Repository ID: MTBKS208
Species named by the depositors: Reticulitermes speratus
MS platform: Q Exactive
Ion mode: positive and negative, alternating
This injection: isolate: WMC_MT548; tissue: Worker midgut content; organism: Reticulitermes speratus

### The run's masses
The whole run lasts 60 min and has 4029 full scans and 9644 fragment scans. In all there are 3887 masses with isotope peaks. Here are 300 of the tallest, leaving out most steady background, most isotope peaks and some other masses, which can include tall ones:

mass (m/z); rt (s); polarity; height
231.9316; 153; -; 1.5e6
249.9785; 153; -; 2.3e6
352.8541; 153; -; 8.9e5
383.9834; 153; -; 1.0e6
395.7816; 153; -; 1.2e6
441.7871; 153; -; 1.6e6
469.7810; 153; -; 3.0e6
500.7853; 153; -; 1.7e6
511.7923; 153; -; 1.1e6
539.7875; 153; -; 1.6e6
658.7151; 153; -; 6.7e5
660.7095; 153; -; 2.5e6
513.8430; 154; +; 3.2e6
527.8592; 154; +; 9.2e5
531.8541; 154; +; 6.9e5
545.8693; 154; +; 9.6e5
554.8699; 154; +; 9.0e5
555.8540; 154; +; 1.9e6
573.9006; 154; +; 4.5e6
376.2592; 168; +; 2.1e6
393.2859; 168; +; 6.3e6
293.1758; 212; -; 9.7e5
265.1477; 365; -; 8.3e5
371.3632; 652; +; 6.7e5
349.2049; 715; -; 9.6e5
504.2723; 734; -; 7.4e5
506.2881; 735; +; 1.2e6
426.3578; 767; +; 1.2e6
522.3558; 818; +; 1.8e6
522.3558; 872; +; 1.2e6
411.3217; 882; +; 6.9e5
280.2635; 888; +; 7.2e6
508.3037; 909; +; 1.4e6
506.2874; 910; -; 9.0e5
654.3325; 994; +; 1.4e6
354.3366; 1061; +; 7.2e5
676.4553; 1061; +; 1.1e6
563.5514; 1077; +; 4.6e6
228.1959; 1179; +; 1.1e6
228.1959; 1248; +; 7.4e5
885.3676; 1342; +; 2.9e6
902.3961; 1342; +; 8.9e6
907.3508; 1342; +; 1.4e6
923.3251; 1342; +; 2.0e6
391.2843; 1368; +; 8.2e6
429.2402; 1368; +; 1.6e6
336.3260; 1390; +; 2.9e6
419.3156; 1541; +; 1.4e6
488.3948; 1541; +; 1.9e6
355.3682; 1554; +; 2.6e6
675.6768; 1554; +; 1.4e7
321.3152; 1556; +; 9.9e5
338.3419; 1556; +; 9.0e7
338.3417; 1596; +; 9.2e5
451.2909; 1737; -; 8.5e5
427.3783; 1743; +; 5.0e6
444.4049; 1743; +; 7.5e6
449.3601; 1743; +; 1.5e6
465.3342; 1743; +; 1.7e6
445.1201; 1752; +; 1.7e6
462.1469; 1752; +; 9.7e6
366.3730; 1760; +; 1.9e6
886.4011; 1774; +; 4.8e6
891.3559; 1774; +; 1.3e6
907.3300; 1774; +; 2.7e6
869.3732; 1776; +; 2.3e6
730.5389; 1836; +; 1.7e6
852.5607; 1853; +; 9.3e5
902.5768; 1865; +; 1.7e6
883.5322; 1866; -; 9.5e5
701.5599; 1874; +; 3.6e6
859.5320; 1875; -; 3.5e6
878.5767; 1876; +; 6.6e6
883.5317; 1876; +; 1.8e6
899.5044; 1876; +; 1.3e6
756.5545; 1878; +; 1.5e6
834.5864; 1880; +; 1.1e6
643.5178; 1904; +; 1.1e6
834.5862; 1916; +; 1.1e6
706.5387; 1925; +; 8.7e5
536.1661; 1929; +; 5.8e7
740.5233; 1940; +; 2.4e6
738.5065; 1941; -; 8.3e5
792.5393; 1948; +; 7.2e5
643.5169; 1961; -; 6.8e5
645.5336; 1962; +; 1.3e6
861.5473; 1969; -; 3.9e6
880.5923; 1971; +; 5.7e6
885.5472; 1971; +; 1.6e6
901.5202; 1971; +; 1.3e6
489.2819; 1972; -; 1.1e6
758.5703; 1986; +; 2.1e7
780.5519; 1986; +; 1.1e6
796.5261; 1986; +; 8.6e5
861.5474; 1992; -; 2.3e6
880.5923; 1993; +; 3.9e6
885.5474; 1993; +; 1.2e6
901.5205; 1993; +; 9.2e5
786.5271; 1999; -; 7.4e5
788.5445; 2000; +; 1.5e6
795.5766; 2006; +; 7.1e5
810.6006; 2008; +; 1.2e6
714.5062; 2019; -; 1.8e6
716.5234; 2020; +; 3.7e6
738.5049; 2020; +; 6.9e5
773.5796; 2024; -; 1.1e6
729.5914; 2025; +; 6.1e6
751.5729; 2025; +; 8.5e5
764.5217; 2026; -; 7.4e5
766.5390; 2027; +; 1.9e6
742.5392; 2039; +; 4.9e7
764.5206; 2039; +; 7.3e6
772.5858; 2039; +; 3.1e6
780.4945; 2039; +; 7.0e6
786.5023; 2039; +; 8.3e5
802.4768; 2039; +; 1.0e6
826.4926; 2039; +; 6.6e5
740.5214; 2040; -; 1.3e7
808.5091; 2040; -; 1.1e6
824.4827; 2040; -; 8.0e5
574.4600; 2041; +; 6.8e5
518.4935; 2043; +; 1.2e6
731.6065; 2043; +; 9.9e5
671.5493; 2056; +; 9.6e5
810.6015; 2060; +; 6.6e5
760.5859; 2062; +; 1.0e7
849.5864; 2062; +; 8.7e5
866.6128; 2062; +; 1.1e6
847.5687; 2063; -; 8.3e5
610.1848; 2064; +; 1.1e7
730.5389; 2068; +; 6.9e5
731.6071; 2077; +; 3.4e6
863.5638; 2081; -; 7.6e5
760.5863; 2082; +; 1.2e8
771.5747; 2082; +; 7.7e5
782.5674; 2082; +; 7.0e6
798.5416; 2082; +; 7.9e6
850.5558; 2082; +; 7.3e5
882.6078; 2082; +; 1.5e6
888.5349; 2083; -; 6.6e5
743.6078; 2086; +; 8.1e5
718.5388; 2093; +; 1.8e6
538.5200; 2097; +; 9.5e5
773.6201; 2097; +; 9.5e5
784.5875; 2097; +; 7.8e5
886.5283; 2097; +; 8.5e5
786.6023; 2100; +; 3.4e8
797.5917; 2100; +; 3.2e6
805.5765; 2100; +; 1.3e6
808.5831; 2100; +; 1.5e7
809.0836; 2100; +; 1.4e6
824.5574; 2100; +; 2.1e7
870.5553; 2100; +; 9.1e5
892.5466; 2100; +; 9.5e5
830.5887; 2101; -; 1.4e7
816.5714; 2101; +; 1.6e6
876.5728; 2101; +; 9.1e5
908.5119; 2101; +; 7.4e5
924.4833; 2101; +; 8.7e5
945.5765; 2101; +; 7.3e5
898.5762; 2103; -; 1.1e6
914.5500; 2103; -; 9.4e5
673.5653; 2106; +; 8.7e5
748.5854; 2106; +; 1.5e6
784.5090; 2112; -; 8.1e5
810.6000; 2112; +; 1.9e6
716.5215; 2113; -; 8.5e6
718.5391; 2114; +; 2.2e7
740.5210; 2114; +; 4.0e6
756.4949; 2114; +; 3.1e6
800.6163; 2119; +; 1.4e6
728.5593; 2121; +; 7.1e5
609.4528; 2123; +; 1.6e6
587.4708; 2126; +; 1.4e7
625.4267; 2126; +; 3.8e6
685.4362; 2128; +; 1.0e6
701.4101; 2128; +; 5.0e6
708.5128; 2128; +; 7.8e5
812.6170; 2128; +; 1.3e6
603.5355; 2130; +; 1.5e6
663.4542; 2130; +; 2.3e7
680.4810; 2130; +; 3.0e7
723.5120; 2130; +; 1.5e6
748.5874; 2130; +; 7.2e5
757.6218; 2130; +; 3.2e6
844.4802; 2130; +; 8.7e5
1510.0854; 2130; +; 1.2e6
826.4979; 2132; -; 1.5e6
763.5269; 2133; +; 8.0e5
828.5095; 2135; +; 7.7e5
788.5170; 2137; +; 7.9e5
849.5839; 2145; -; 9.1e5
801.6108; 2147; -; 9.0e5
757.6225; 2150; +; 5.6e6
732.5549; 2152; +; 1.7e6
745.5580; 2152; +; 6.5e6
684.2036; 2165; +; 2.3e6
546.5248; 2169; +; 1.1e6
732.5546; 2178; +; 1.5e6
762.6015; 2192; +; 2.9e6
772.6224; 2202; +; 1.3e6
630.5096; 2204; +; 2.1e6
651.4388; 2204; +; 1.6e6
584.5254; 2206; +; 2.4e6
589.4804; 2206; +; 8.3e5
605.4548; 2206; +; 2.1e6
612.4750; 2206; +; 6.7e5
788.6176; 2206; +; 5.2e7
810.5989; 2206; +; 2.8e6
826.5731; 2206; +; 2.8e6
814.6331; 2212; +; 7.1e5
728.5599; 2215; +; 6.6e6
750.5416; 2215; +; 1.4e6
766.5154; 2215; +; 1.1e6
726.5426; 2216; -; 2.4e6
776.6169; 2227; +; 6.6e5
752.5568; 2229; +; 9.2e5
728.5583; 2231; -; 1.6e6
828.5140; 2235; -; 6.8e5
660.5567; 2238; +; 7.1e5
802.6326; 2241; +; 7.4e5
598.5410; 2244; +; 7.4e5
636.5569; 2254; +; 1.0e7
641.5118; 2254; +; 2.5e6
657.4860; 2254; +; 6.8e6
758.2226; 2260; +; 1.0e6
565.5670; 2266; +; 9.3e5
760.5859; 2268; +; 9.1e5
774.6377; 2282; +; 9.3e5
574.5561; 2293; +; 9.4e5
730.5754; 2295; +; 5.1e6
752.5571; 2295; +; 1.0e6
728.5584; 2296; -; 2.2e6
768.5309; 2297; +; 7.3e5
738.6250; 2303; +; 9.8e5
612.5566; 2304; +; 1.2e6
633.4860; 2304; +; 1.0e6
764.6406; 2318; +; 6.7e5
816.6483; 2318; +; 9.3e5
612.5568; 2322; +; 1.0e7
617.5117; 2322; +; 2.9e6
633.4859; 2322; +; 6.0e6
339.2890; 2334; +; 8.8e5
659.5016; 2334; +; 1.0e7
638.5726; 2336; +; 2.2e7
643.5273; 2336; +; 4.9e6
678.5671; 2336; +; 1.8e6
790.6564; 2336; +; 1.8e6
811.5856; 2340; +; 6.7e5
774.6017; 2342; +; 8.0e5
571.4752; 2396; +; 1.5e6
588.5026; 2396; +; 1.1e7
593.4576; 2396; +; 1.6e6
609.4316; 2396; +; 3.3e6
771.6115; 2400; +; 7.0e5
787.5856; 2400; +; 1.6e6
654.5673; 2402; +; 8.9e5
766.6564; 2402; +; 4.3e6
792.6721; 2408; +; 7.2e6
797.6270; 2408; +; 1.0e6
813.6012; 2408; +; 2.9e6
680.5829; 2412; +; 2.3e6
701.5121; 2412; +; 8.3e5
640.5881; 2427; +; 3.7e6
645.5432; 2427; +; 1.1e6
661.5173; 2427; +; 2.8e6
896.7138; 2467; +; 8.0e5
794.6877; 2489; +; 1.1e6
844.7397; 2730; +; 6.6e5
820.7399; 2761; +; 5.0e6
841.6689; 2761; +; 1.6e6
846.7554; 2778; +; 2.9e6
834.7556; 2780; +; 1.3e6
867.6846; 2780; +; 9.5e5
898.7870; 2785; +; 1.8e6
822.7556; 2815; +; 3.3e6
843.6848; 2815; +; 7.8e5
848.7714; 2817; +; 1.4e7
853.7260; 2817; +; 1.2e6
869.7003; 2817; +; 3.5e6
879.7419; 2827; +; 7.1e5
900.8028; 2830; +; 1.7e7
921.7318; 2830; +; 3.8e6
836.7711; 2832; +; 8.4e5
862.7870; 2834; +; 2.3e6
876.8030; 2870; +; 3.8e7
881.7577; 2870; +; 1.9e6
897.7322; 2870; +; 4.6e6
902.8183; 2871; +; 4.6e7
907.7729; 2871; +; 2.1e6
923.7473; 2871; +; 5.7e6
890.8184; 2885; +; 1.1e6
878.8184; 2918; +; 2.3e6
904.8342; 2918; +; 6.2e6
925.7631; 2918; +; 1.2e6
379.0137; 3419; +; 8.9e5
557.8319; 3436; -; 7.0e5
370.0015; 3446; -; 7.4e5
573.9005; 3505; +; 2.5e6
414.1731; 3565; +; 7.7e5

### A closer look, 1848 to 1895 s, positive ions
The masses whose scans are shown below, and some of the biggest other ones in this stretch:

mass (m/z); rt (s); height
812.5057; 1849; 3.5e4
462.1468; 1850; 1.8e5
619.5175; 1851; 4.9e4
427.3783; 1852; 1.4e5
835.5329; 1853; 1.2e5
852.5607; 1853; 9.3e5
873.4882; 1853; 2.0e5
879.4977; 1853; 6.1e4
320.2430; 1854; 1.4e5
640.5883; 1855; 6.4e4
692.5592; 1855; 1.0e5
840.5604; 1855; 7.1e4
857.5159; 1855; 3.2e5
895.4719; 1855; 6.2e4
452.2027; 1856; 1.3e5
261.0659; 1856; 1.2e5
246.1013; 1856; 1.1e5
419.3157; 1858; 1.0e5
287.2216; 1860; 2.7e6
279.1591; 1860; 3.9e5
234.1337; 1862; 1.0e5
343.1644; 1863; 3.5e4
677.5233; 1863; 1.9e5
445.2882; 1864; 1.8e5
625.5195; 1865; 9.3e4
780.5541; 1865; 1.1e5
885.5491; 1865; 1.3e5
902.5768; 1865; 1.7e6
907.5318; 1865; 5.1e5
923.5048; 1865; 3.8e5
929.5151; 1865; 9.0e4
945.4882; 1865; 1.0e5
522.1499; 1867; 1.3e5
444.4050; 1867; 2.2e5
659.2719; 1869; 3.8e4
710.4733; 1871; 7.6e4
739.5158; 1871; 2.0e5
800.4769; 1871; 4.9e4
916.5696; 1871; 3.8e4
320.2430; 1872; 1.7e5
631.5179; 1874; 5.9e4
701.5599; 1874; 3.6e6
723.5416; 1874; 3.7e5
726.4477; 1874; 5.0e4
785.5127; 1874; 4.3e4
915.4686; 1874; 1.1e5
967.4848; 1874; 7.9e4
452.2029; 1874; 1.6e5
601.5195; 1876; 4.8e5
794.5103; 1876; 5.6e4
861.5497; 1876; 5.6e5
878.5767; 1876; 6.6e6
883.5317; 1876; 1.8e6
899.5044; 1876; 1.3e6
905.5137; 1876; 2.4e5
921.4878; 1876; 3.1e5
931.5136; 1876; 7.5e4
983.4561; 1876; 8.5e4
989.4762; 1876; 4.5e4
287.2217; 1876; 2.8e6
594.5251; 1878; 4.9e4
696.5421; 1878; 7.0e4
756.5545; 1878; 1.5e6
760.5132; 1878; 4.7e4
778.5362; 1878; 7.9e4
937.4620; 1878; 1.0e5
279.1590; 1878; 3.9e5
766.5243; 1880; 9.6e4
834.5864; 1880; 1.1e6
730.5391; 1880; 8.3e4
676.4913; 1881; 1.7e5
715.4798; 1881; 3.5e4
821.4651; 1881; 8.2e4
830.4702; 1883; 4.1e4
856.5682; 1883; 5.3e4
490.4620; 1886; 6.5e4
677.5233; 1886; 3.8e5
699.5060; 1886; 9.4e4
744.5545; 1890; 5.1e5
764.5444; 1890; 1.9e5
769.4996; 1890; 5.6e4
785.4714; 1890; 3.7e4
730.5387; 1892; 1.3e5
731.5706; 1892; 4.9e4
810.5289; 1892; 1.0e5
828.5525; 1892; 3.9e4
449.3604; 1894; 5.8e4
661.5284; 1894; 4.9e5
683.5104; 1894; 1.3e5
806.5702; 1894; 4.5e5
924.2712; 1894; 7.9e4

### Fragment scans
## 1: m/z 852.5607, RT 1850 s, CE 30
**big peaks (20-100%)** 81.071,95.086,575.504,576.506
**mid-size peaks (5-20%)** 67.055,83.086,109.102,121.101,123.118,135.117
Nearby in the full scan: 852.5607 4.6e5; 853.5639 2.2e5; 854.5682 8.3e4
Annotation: Level 3: PI 34:2 | C43H79O13P | [M+NH4]+.
Peak formulas, by exact mass: 67.055 C5H7+ | 81.071 C6H9+ | 83.086 C6H11+ | 95.086 C7H11+ | 109.102 C8H13+ | 121.101 C9H13+ | 123.118 C9H15+ | 135.117 C10H15+ | 575.504 C37H67O4+

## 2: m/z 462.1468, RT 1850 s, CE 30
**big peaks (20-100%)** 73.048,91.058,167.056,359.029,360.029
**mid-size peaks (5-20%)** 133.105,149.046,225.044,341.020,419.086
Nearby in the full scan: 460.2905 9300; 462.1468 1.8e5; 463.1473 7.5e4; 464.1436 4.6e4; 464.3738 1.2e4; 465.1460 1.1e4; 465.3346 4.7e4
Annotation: Reads as siloxane background ion.

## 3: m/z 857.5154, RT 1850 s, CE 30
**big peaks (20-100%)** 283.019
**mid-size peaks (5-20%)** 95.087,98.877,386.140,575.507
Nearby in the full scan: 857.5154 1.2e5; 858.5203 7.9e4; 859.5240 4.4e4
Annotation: Comes out with scan 1, and together they fit one molecule, C43H79O13P, as [M+NH4]+ there and [M+Na]+ here. [M+Na]+ of PI 34:2, C43H79O13P.
Peak formulas, by exact mass: 95.087 C7H11+ | 283.019 C6H13NaO9P+

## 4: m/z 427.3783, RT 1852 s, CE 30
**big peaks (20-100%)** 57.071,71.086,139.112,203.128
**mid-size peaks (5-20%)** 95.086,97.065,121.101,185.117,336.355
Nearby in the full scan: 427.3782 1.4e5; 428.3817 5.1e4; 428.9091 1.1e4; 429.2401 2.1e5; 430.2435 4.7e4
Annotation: C26H51O4+; most likely C26H50O4 as [M+H]+. No structure assigned. Class: Fatty Acyls.
Peak formulas, by exact mass: 57.071 C4H9+ | 71.086 C5H11+ | 95.086 C7H11+ | 97.065 C6H9O+ | 121.101 C9H13+ | 139.112 C9H15O+ | 203.128 C10H19O4+
Ranked candidates for C26H50O4 [M+H]+: 0.11 bis (2ethylhexyl) sebacate, CCCCC(CC)COC(=O)CCCCCCCCC(=O)OCC(CC)CCCC | 0.08 Dioctyl sebacate, CCCCCCCCOC(=O)CCCCCCCCC(=O)OCCCCCCCC | 0.81 none of these

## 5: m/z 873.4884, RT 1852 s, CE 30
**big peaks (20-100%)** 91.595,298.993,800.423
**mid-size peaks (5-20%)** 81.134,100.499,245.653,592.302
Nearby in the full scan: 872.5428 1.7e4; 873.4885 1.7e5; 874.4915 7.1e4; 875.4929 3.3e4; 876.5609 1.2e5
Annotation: Comes out with scan 1, and the two masses fit one molecule, C43H79O13P, as [M+NH4]+ there and [M+K]+ here. That would make the ion C43H79KO13P+.

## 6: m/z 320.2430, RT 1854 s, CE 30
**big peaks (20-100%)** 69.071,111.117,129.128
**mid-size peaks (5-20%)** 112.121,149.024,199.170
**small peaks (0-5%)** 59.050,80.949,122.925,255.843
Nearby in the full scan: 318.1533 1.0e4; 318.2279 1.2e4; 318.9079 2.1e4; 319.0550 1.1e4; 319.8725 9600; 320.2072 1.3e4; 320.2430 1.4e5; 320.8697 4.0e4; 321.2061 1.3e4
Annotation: C16H34NO5+; most likely C16H30O5 as [M+NH4]+. No structure assigned.
Peak formulas, by exact mass: 59.050 C3H7O+ | 69.071 C5H9+ | 111.117 C8H15+ | 129.128 C8H17O+ | 199.170 C12H23O2+

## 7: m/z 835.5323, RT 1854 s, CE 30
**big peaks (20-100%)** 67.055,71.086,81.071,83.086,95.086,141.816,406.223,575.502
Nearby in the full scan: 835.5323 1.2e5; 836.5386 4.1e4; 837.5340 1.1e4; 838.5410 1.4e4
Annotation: Elutes with scan 1, and together they fit one molecule, C43H79O13P, as [M+NH4]+ there and [M+H]+ here. That would make the ion C43H80O13P+.
Peak formulas, by exact mass: 67.055 C5H7+ | 71.086 C5H11+ | 81.071 C6H9+ | 83.086 C6H11+ | 95.086 C7H11+

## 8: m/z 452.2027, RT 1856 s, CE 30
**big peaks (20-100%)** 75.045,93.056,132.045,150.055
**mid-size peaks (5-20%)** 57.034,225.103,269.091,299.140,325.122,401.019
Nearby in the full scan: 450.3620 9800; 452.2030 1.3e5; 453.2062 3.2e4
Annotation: C21H30N3O8+; most likely C21H26N2O8 as [M+NH4]+. No structure assigned.
Peak formulas, by exact mass: 57.034 C3H5O+ | 75.045 C3H7O2+ | 93.056 C3H9O3+ | 132.045 C8H6NO+ | 150.055 C8H8NO2+ | 225.103 C14H13N2O+ | 269.091 C12H15NO6+• | 299.140 C17H19N2O3+
Ranked candidates for C21H26N2O8 [M+NH4]+: 0.21 O=C(Nc1ccc(Cc2ccc(NC(=O)OCC(O)CO)cc2)cc1)OCC(O)CO (in silico) | 0.06 O=C(Nc1ccc(Cc2ccc(NC(=O)OC(CO)CO)cc2)cc1)OC(CO)CO | 0.73 none of these

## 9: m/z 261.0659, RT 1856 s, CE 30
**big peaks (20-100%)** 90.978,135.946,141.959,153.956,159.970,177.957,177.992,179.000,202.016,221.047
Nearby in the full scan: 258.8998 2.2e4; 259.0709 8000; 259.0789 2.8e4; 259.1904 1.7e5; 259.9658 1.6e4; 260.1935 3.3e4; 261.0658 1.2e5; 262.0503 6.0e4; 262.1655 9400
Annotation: Probably not a sample metabolite as such: iron adduct ion, FeC9H19NO4+.

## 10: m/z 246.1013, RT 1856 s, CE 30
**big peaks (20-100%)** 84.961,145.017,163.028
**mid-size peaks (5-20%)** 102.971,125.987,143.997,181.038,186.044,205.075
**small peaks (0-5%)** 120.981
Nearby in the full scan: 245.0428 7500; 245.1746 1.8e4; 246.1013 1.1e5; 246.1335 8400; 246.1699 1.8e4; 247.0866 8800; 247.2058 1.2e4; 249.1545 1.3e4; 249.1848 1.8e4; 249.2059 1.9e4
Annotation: Probably not a sample metabolite as such: calcium adduct ion, CaC9H20NO4+.

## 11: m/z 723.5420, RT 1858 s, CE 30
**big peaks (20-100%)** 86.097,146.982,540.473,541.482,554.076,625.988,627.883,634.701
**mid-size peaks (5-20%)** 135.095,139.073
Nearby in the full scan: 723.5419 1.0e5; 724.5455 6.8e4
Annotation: The ion is C39H77N2NaO6P+. This ion alone may not settle the call.

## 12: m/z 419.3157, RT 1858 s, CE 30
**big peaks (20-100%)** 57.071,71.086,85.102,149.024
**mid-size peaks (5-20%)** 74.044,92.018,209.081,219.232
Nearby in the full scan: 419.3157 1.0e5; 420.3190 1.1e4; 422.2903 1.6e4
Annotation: C26H43O4+; most likely C26H42O4 as [M+H]+. No structure assigned.
Peak formulas, by exact mass: 57.071 C4H9+ | 71.086 C5H11+ | 85.102 C6H13+ | 149.024 C8H5O3+ | 209.081 C11H13O4+

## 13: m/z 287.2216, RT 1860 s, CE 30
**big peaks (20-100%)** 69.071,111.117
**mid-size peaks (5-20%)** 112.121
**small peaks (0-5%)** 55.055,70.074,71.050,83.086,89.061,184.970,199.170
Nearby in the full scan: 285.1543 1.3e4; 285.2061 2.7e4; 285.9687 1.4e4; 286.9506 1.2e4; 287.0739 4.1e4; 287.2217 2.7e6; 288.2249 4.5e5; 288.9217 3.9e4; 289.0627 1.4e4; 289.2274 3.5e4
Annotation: 2,2,4-Trimethyl-1,3-pentadienol diisobutyrate, C16H30O4, [M+H]+, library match (level 2). SMILES CC(C)C(=O)OCC(C)(C)C(OC(=O)C(C)C)C(C)C No standard was run, so an isomer is possible.
Peak formulas, by exact mass: 55.055 C4H7+ | 69.071 C5H9+ | 71.050 C4H7O+ (piece *C(=O)C(C)C) | 111.117 C8H15+

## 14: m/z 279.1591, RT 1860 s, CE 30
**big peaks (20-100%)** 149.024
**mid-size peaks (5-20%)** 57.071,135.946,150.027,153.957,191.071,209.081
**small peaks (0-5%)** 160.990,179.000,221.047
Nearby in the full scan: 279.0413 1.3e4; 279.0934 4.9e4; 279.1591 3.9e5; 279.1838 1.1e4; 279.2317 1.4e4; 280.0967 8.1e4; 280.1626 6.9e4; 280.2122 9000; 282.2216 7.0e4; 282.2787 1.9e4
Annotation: C16H23O4+; most likely C16H22O4 as [M+H]+. No structure assigned.
Peak formulas, by exact mass: 57.071 C4H9+ | 149.024 C8H5O3+ | 191.071 C11H11O3+ loss of C5H12O | 209.081 C11H13O4+ loss of C5H10

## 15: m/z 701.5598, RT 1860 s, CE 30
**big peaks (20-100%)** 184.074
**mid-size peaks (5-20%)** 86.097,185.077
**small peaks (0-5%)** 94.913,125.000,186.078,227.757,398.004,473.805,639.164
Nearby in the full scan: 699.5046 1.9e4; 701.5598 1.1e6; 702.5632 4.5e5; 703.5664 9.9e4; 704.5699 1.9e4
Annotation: Elutes with scan 11, and together they fit one molecule, C39H77N2O6P, as [M+Na]+ there and [M+H]+ here. Lipid: SM 34:2;O2 (C39H77N2O6P, [M+H]+).
Peak formulas, by exact mass: 86.097 C5H12N+ | 125.000 C2H6O4P+ | 184.074 C5H15NO4P+

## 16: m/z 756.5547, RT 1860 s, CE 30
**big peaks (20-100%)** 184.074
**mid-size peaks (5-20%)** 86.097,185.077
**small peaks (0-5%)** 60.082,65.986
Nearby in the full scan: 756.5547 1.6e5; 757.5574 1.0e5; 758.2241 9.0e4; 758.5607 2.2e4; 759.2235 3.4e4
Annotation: [M+H]+ of PC 34:3, C42H78NO8P (rule-based lipid annotation). Only the total of carbons and double bonds is known.
Peak formulas, by exact mass: 86.097 C5H12N+ | 184.074 C5H15NO4P+

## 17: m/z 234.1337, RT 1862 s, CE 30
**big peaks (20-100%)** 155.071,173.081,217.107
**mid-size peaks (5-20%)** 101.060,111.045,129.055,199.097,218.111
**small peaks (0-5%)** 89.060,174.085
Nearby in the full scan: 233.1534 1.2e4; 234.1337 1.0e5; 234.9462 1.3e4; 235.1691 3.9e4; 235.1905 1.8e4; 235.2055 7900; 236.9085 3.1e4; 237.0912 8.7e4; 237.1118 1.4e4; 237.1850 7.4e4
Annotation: The ion is C10H20NO5+.
Peak formulas, by exact mass: 89.060 C4H9O2+ | 101.060 C5H9O2+ | 111.045 C6H7O2+ | 129.055 C6H9O3+ | 155.071 C8H11O3+ | 173.081 C8H13O4+ loss of C2H7NO | 199.097 C10H15O4+ loss of H2O + NH3 | 217.107 C10H17O5+ loss of NH3

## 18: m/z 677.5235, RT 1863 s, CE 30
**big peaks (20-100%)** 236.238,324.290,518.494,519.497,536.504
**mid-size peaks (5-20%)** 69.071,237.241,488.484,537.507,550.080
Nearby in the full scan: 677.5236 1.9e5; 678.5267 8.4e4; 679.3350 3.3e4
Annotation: The ion is C36H74N2O7P+. Class: Organic phosphoric acids and derivatives.
Peak formulas, by exact mass: 69.071 C5H9+ | 236.238 C16H30N+ | 488.484 C33H62NO+ | 518.494 C34H64NO2+ | 536.504 C34H66NO3+

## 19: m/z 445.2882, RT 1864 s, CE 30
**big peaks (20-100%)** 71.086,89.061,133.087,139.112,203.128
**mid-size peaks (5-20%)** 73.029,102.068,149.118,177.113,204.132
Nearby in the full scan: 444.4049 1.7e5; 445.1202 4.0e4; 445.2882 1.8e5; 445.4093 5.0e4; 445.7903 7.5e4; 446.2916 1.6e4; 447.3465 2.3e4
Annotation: No formula scored well. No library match.

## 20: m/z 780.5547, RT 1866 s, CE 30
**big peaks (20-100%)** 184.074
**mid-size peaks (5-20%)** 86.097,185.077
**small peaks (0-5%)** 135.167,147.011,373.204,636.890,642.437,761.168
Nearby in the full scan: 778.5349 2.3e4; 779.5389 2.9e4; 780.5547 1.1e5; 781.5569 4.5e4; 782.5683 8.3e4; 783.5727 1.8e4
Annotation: Level 3: PC 36:5 | C44H78NO8P | [M+H]+. Sum composition; the individual chains are not resolved.
Peak formulas, by exact mass: 86.097 C5H12N+ | 184.074 C5H15NO4P+

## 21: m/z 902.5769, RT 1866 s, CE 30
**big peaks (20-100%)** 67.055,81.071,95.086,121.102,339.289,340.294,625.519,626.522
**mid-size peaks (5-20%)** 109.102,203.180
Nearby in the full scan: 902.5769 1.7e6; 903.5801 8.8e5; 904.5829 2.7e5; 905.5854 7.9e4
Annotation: Fragments are those of a phosphatidylinositol. Mass fits PI 38:5, C47H81O13P, as [M+NH4]+.
Peak formulas, by exact mass: 67.055 C5H7+ | 81.071 C6H9+ | 95.086 C7H11+ | 109.102 C8H13+ | 121.102 C9H13+ | 203.180 C15H23+ | 339.289 C21H39O3+

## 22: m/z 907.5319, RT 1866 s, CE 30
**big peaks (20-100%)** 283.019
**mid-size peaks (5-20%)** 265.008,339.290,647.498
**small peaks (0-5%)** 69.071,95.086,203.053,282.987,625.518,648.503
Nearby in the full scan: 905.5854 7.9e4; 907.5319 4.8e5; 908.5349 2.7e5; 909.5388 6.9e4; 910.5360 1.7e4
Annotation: Elutes with scan 21, and together they fit one molecule, C47H81O13P, as [M+NH4]+ there and [M+Na]+ here. So this ion is probably C47H81NaO13P+.
Peak formulas, by exact mass: 203.053 C6H12NaO6+ | 265.008 C6H11NaO8P+ | 283.019 C6H13NaO9P+ | 339.290 C21H39O3+

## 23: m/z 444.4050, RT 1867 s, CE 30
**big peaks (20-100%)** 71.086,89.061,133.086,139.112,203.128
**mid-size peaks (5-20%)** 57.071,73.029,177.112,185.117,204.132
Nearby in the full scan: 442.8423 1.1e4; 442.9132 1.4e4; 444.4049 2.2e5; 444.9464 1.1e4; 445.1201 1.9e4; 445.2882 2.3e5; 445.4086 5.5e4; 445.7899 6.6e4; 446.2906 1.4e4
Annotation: C26H54NO4+; most likely C26H50O4 as [M+NH4]+. No structure assigned.
Peak formulas, by exact mass: 57.071 C4H9+ | 71.086 C5H11+ | 73.029 C3H5O2+ | 139.112 C9H15O+ | 185.117 C10H17O3+ | 203.128 C10H19O4+
Ranked candidates for C26H50O4 [M+NH4]+: 0.25 Dioctyl sebacate, CCCCCCCCOC(=O)CCCCCCCCC(=O)OCCCCCCCC | 0.11 bis (2ethylhexyl) sebacate, CCCCC(CC)COC(=O)CCCCCCCCC(=O)OCC(CC)CCCC | 0.07 bis(6-methylheptyl) decanedioate, CC(C)CCCCCOC(=O)CCCCCCCCC(=O)OCCCCCC(C)C | 0.57 none of these

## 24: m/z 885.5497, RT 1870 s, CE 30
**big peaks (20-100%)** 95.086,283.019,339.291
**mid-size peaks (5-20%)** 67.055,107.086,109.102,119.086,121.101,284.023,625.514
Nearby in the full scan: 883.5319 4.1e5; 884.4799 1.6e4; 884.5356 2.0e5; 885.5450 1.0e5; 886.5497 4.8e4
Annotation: Elutes with scan 21, and together they fit one molecule, C47H81O13P, as [M+NH4]+ there and [M+H]+ here. That would make the ion C47H82O13P+.
Peak formulas, by exact mass: 67.055 C5H7+ | 95.086 C7H11+ | 107.086 C8H11+ | 109.102 C8H13+ | 119.086 C9H11+ | 121.101 C9H13+ | 339.291 C21H39O3+

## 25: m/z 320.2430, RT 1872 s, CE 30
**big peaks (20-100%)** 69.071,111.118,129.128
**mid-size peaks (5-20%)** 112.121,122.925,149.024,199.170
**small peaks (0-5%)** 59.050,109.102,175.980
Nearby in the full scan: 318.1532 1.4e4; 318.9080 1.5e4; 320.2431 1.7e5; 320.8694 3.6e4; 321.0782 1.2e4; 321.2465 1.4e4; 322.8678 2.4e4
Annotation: C16H34NO5+; most likely C16H30O5 as [M+NH4]+. No structure assigned.
Peak formulas, by exact mass: 59.050 C3H7O+ | 69.071 C5H9+ | 109.102 C8H13+ | 111.118 C8H15+ | 129.128 C8H17O+ | 199.170 C12H23O2+

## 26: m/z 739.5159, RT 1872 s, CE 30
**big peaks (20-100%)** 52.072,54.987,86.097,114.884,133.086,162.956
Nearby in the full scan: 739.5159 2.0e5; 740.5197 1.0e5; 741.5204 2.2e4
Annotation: This mass peaks at the same time as that of scan 15, and together they fit one molecule, C39H77N2O6P, as [M+H]+ there and [M+K]+ here. [M+K]+ of SM 34:2;O2, C39H77N2O6P. This ion alone may not settle the call.
Peak formulas, by exact mass: 86.097 C5H12N+ | 162.956 C2H5KO4P+

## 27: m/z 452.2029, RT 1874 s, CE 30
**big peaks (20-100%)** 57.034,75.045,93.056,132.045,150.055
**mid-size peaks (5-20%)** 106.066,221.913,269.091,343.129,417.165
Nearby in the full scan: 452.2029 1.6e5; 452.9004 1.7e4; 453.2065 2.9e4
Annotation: C21H30N3O8+; most likely C21H26N2O8 as [M+NH4]+. No structure assigned.
Peak formulas, by exact mass: 57.034 C3H5O+ | 75.045 C3H7O2+ | 93.056 C3H9O3+ | 106.066 C7H8N+ | 132.045 C8H6NO+ | 150.055 C8H8NO2+ | 343.129 C18H19N2O5+
Ranked candidates for C21H26N2O8 [M+NH4]+: 0.21 O=C(Nc1ccc(Cc2ccc(NC(=O)OCC(O)CO)cc2)cc1)OCC(O)CO (in silico) | 0.06 O=C(Nc1ccc(Cc2ccc(NC(=O)OC(CO)CO)cc2)cc1)OC(CO)CO | 0.73 none of these

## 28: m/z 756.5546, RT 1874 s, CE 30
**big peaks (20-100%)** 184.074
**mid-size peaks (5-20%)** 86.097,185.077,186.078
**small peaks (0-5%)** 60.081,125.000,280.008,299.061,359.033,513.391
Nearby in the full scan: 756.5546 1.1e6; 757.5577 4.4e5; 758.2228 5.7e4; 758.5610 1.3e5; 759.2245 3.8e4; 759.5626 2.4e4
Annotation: Level 3: PC 34:3 | C42H78NO8P | [M+H]+. Only the total of carbons and double bonds is known.
Peak formulas, by exact mass: 86.097 C5H12N+ | 125.000 C2H6O4P+ | 184.074 C5H15NO4P+

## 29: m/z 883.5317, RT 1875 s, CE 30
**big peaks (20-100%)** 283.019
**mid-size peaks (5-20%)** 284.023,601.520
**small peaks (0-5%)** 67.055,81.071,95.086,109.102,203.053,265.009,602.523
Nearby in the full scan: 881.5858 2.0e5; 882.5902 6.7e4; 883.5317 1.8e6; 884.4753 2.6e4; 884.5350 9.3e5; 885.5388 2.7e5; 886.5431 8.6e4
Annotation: [M+Na]+ of PI 36:3, C45H81O13P.
Peak formulas, by exact mass: 67.055 C5H7+ | 81.071 C6H9+ | 95.086 C7H11+ | 203.053 C6H12NaO6+ | 265.009 C6H11NaO8P+ | 283.019 C6H13NaO9P+ | 601.520 C39H69O4+

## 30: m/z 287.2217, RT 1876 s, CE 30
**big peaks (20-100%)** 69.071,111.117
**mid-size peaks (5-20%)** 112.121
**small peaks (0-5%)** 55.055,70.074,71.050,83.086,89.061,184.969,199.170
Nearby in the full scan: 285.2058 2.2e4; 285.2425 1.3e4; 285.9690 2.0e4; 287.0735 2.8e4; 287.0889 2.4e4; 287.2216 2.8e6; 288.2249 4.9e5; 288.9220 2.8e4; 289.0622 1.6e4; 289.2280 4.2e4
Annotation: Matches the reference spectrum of 2,2,4-Trimethyl-1,3-pentadienol diisobutyrate. Formula C16H30O4, ion [M+H]+, structure CC(C)C(=O)OCC(C)(C)C(OC(=O)C(C)C)C(C)C. Stereochemistry is not determined.
Peak formulas, by exact mass: 55.055 C4H7+ | 69.071 C5H9+ | 71.050 C4H7O+ (piece *C(=O)C(C)C) | 111.117 C8H15+

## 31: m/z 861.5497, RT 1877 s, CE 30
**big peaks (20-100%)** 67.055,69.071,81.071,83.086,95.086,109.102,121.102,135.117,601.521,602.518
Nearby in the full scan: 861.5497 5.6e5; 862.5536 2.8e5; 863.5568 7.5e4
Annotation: Elutes with scan 29, and together they fit one molecule, C45H81O13P, as [M+Na]+ there and [M+H]+ here. That would make the ion C45H82O13P+.
Peak formulas, by exact mass: 67.055 C5H7+ | 69.071 C5H9+ | 81.071 C6H9+ | 83.086 C6H11+ | 95.086 C7H11+ | 109.102 C8H13+ | 121.102 C9H13+ | 135.117 C10H15+ | 601.521 C39H69O4+

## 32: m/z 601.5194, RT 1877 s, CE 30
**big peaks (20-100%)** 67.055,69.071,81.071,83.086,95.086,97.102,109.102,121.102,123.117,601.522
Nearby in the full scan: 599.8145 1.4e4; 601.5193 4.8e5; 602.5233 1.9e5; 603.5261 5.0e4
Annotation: C39H69O4+; most likely C39H70O5 as [M+H-H2O]+. No structure assigned.
Peak formulas, by exact mass: 67.055 C5H7+ | 69.071 C5H9+ | 81.071 C6H9+ | 83.086 C6H11+ | 95.086 C7H11+ | 97.102 C7H13+ | 109.102 C8H13+ | 121.102 C9H13+ | 123.117 C9H15+ | 601.522 C39H69O4+ (precursor)

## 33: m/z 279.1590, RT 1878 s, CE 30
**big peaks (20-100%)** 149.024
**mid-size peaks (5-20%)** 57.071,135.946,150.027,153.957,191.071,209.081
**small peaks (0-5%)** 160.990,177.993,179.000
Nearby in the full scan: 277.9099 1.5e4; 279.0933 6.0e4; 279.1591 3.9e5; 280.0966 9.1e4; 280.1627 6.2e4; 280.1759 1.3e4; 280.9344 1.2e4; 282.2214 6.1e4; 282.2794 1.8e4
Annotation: C16H23O4+; most likely C16H22O4 as [M+H]+. No structure assigned.
Peak formulas, by exact mass: 57.071 C4H9+ | 149.024 C8H5O3+ | 191.071 C11H11O3+ loss of C5H12O | 209.081 C11H13O4+ loss of C5H10

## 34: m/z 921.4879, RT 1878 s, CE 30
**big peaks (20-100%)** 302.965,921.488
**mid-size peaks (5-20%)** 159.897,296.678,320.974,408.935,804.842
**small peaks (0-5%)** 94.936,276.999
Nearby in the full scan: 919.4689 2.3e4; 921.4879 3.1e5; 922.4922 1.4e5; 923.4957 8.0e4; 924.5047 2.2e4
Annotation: Tentative composition C45H80KNaO13P+. This ion alone may not settle the call.

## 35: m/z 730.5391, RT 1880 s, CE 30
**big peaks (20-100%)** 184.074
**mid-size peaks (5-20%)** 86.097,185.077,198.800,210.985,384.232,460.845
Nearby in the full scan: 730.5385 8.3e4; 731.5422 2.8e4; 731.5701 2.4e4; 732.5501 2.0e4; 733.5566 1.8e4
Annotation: Lipid: PC 32:2 (C40H76NO8P, [M+H]+). Only the total of carbons and double bonds is known.
Peak formulas, by exact mass: 86.097 C5H12N+ | 184.074 C5H15NO4P+

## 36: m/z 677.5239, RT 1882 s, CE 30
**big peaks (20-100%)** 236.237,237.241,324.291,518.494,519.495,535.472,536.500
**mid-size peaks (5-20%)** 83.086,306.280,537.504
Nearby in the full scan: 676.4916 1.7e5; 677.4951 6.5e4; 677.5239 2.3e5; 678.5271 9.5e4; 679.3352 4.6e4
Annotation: C36H74N2O7P+; most likely C36H73N2O7P as [M+H]+. No structure assigned.
Peak formulas, by exact mass: 83.086 C6H11+ | 236.237 C16H30N+ | 306.280 C20H36NO+ | 324.291 C20H38NO2+ | 518.494 C34H64NO2+

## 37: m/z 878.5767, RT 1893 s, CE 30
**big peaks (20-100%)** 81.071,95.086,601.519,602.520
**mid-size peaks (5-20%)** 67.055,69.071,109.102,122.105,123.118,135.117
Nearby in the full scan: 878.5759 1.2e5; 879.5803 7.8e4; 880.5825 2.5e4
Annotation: This mass peaks at the same time as that of scan 29, and together they fit one molecule, C45H81O13P, as [M+Na]+ there and [M+NH4]+ here. [M+NH4]+ of PI 36:3, C45H81O13P (rule-based lipid annotation).
Peak formulas, by exact mass: 67.055 C5H7+ | 69.071 C5H9+ | 81.071 C6H9+ | 95.086 C7H11+ | 109.102 C8H13+ | 123.118 C9H15+ | 135.117 C10H15+ | 601.519 C39H69O4+

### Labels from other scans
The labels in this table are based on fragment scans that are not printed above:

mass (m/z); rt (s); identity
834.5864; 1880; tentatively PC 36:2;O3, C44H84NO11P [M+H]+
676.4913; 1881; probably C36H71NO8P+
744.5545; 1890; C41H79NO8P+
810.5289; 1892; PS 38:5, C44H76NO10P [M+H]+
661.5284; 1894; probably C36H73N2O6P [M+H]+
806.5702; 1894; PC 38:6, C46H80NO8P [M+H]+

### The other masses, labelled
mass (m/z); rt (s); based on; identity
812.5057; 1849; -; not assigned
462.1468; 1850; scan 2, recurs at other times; probably a siloxane background ion (perhaps background, or a peak's tail)
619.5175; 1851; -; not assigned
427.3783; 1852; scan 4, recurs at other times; probably C26H50O4 [M+H]+ (perhaps background, or a peak's tail)
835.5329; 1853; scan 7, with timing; probably [M+H]+ of the molecule that gives 852.5607 (PI 34:2)
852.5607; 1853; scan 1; PI 34:2, C43H79O13P [M+NH4]+
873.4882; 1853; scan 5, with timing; probably [M+K]+ of the molecule that gives 852.5607 (PI 34:2)
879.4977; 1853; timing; probably [M+2Na-H]+ of the molecule that gives 852.5607 (PI 34:2)
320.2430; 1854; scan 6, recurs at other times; probably C16H30O5 [M+NH4]+ (perhaps background, or a peak's tail)
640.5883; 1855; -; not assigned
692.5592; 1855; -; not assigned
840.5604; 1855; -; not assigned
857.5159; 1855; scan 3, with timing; probably [M+Na]+ of the molecule that gives 852.5607 (PI 34:2)
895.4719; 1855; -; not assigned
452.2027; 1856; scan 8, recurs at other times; probably C21H26N2O8 [M+NH4]+ (perhaps background, or a peak's tail)
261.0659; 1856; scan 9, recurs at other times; probably an iron adduct ion (perhaps background, or a peak's tail)
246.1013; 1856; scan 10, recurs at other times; probably a calcium adduct ion (perhaps background, or a peak's tail)
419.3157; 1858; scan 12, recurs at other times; probably C26H42O4 [M+H]+ (perhaps background, or a peak's tail)
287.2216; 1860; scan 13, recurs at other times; putatively 2,2,4-Trimethyl-1,3-pentadienol diisobutyrate, C16H30O4 [M+H]+, usually a lab contaminant (perhaps background, or a peak's tail)
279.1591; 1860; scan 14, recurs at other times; probably C16H22O4 [M+H]+ (perhaps background, or a peak's tail)
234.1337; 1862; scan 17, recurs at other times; C10H20NO5+ (perhaps background, or a peak's tail)
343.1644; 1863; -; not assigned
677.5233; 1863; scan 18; C36H74N2O7P+
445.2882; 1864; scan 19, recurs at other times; not assigned (perhaps background, or a peak's tail)
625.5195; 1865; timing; probably an in-source fragment of the molecule that gives 902.5768 (PI 38:5)
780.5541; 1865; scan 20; PC 36:5, C44H78NO8P [M+H]+
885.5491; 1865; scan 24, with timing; probably [M+H]+ of the molecule that gives 902.5768 (PI 38:5)
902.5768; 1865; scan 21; PI 38:5, C47H81O13P [M+NH4]+
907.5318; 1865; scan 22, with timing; probably [M+Na]+ of the molecule that gives 902.5768 (PI 38:5)
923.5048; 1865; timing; probably [M+K]+ of the molecule that gives 902.5768 (PI 38:5)
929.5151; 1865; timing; probably [M+2Na-H]+ of the molecule that gives 902.5768 (PI 38:5)
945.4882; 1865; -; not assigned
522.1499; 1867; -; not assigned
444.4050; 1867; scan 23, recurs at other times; probably C26H50O4 [M+NH4]+ (perhaps background, or a peak's tail)
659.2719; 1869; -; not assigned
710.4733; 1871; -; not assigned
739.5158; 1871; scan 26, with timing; probably [M+K]+ of the molecule that gives 701.5599 (SM 34:2;O2)
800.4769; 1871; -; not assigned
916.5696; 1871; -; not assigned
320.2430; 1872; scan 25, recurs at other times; probably C16H30O5 [M+NH4]+ (perhaps background, or a peak's tail)
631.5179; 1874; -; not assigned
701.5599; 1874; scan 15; SM 34:2;O2, C39H77N2O6P [M+H]+
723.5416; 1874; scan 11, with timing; probably [M+Na]+ of the molecule that gives 701.5599 (SM 34:2;O2)
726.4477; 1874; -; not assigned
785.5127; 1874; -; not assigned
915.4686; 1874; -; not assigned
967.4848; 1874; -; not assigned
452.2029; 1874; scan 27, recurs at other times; probably C21H26N2O8 [M+NH4]+ (perhaps background, or a peak's tail)
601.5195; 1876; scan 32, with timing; C39H69O4+, probably an in-source fragment of the molecule that gives 878.5767 (PI 36:3)
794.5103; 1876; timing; probably [M+K]+ of the molecule that gives 756.5545 (PC 34:3)
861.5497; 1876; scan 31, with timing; probably [M+H]+ of the molecule that gives 878.5767 (PI 36:3)
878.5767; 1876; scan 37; PI 36:3, C45H81O13P [M+NH4]+
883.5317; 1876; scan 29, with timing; probably [M+Na]+ of the molecule that gives 878.5767 (PI 36:3)
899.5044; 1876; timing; probably [M+K]+ of the molecule that gives 878.5767 (PI 36:3)
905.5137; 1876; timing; probably [M+2Na-H]+ of the molecule that gives 878.5767 (PI 36:3)
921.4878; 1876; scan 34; tentatively C45H80KNaO13P+
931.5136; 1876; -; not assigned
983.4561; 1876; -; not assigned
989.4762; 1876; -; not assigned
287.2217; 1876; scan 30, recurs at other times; putatively 2,2,4-Trimethyl-1,3-pentadienol diisobutyrate, C16H30O4 [M+H]+, usually a lab contaminant (perhaps background, or a peak's tail)
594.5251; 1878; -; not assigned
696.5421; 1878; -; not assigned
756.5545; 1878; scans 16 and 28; PC 34:3, C42H78NO8P [M+H]+
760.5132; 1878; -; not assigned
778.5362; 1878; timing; probably [M+Na]+ of the molecule that gives 756.5545 (PC 34:3)
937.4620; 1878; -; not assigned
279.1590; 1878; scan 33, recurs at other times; probably C16H22O4 [M+H]+ (perhaps background, or a peak's tail)
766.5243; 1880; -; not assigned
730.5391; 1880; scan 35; PC 32:2, C40H76NO8P [M+H]+
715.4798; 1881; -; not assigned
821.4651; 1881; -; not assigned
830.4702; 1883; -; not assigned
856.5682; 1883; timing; probably [M+Na]+ of the molecule that gives 834.5864 (tentatively PC 36:2;O3)
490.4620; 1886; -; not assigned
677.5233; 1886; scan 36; probably C36H73N2O7P [M+H]+
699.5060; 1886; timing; probably [M+Na]+ of the molecule that gives 677.5233 (C36H73N2O7P)
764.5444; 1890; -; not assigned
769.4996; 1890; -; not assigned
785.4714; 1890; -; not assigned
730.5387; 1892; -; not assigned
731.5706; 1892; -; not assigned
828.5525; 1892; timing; probably [M+Na]+ of the molecule that gives 806.5702 (PC 38:6)
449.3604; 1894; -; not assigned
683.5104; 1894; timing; probably [M+Na]+ of the molecule that gives 661.5284 (C36H73N2O6P)
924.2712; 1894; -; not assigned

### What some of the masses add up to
- At 1853 s, 5 masses probably come from one molecule, PI 34:2 (C43H79O13P): 852.5607 [M+NH4]+, 835.5329 [M+H]+, 857.5159 [M+Na]+, 873.4882 [M+K]+ and 879.4977 [M+2Na-H]+.
- At 1865 s, 6 masses probably come from one molecule, PI 38:5 (C47H81O13P): 902.5768 [M+NH4]+, 885.5491 [M+H]+, 907.5318 [M+Na]+, 923.5048 [M+K]+, 929.5151 [M+2Na-H]+ and 625.5195 fragment.
- At 1874 s, 3 masses probably come from one molecule, SM 34:2;O2 (C39H77N2O6P): 701.5599 [M+H]+, 723.5416 [M+Na]+ and 739.5158 [M+K]+.
- At 1876 s, 6 masses probably come from one molecule, PI 36:3 (C45H81O13P): 878.5767 [M+NH4]+, 861.5497 [M+H]+, 883.5317 [M+Na]+, 899.5044 [M+K]+, 905.5137 [M+2Na-H]+ and 601.5195 fragment.
- At 1878 s, 3 masses probably come from one molecule, PC 34:3 (C42H78NO8P): 756.5545 [M+H]+, 778.5362 [M+Na]+ and 794.5103 [M+K]+.
- At 1880 s, 2 masses probably come from one molecule, tentatively PC 36:2;O3 (C44H84NO11P): 834.5864 [M+H]+ and 856.5682 [M+Na]+.
- At 1886 s, 2 masses probably come from one molecule, C36H73N2O7P: 677.5233 [M+H]+ and 699.5060 [M+Na]+.
- At 1894 s, 2 masses probably come from one molecule, PC 38:6 (C46H80NO8P): 806.5702 [M+H]+ and 828.5525 [M+Na]+.
- At 1894 s, 2 masses probably come from one molecule, C36H73N2O6P: 661.5284 [M+H]+ and 683.5104 [M+Na]+.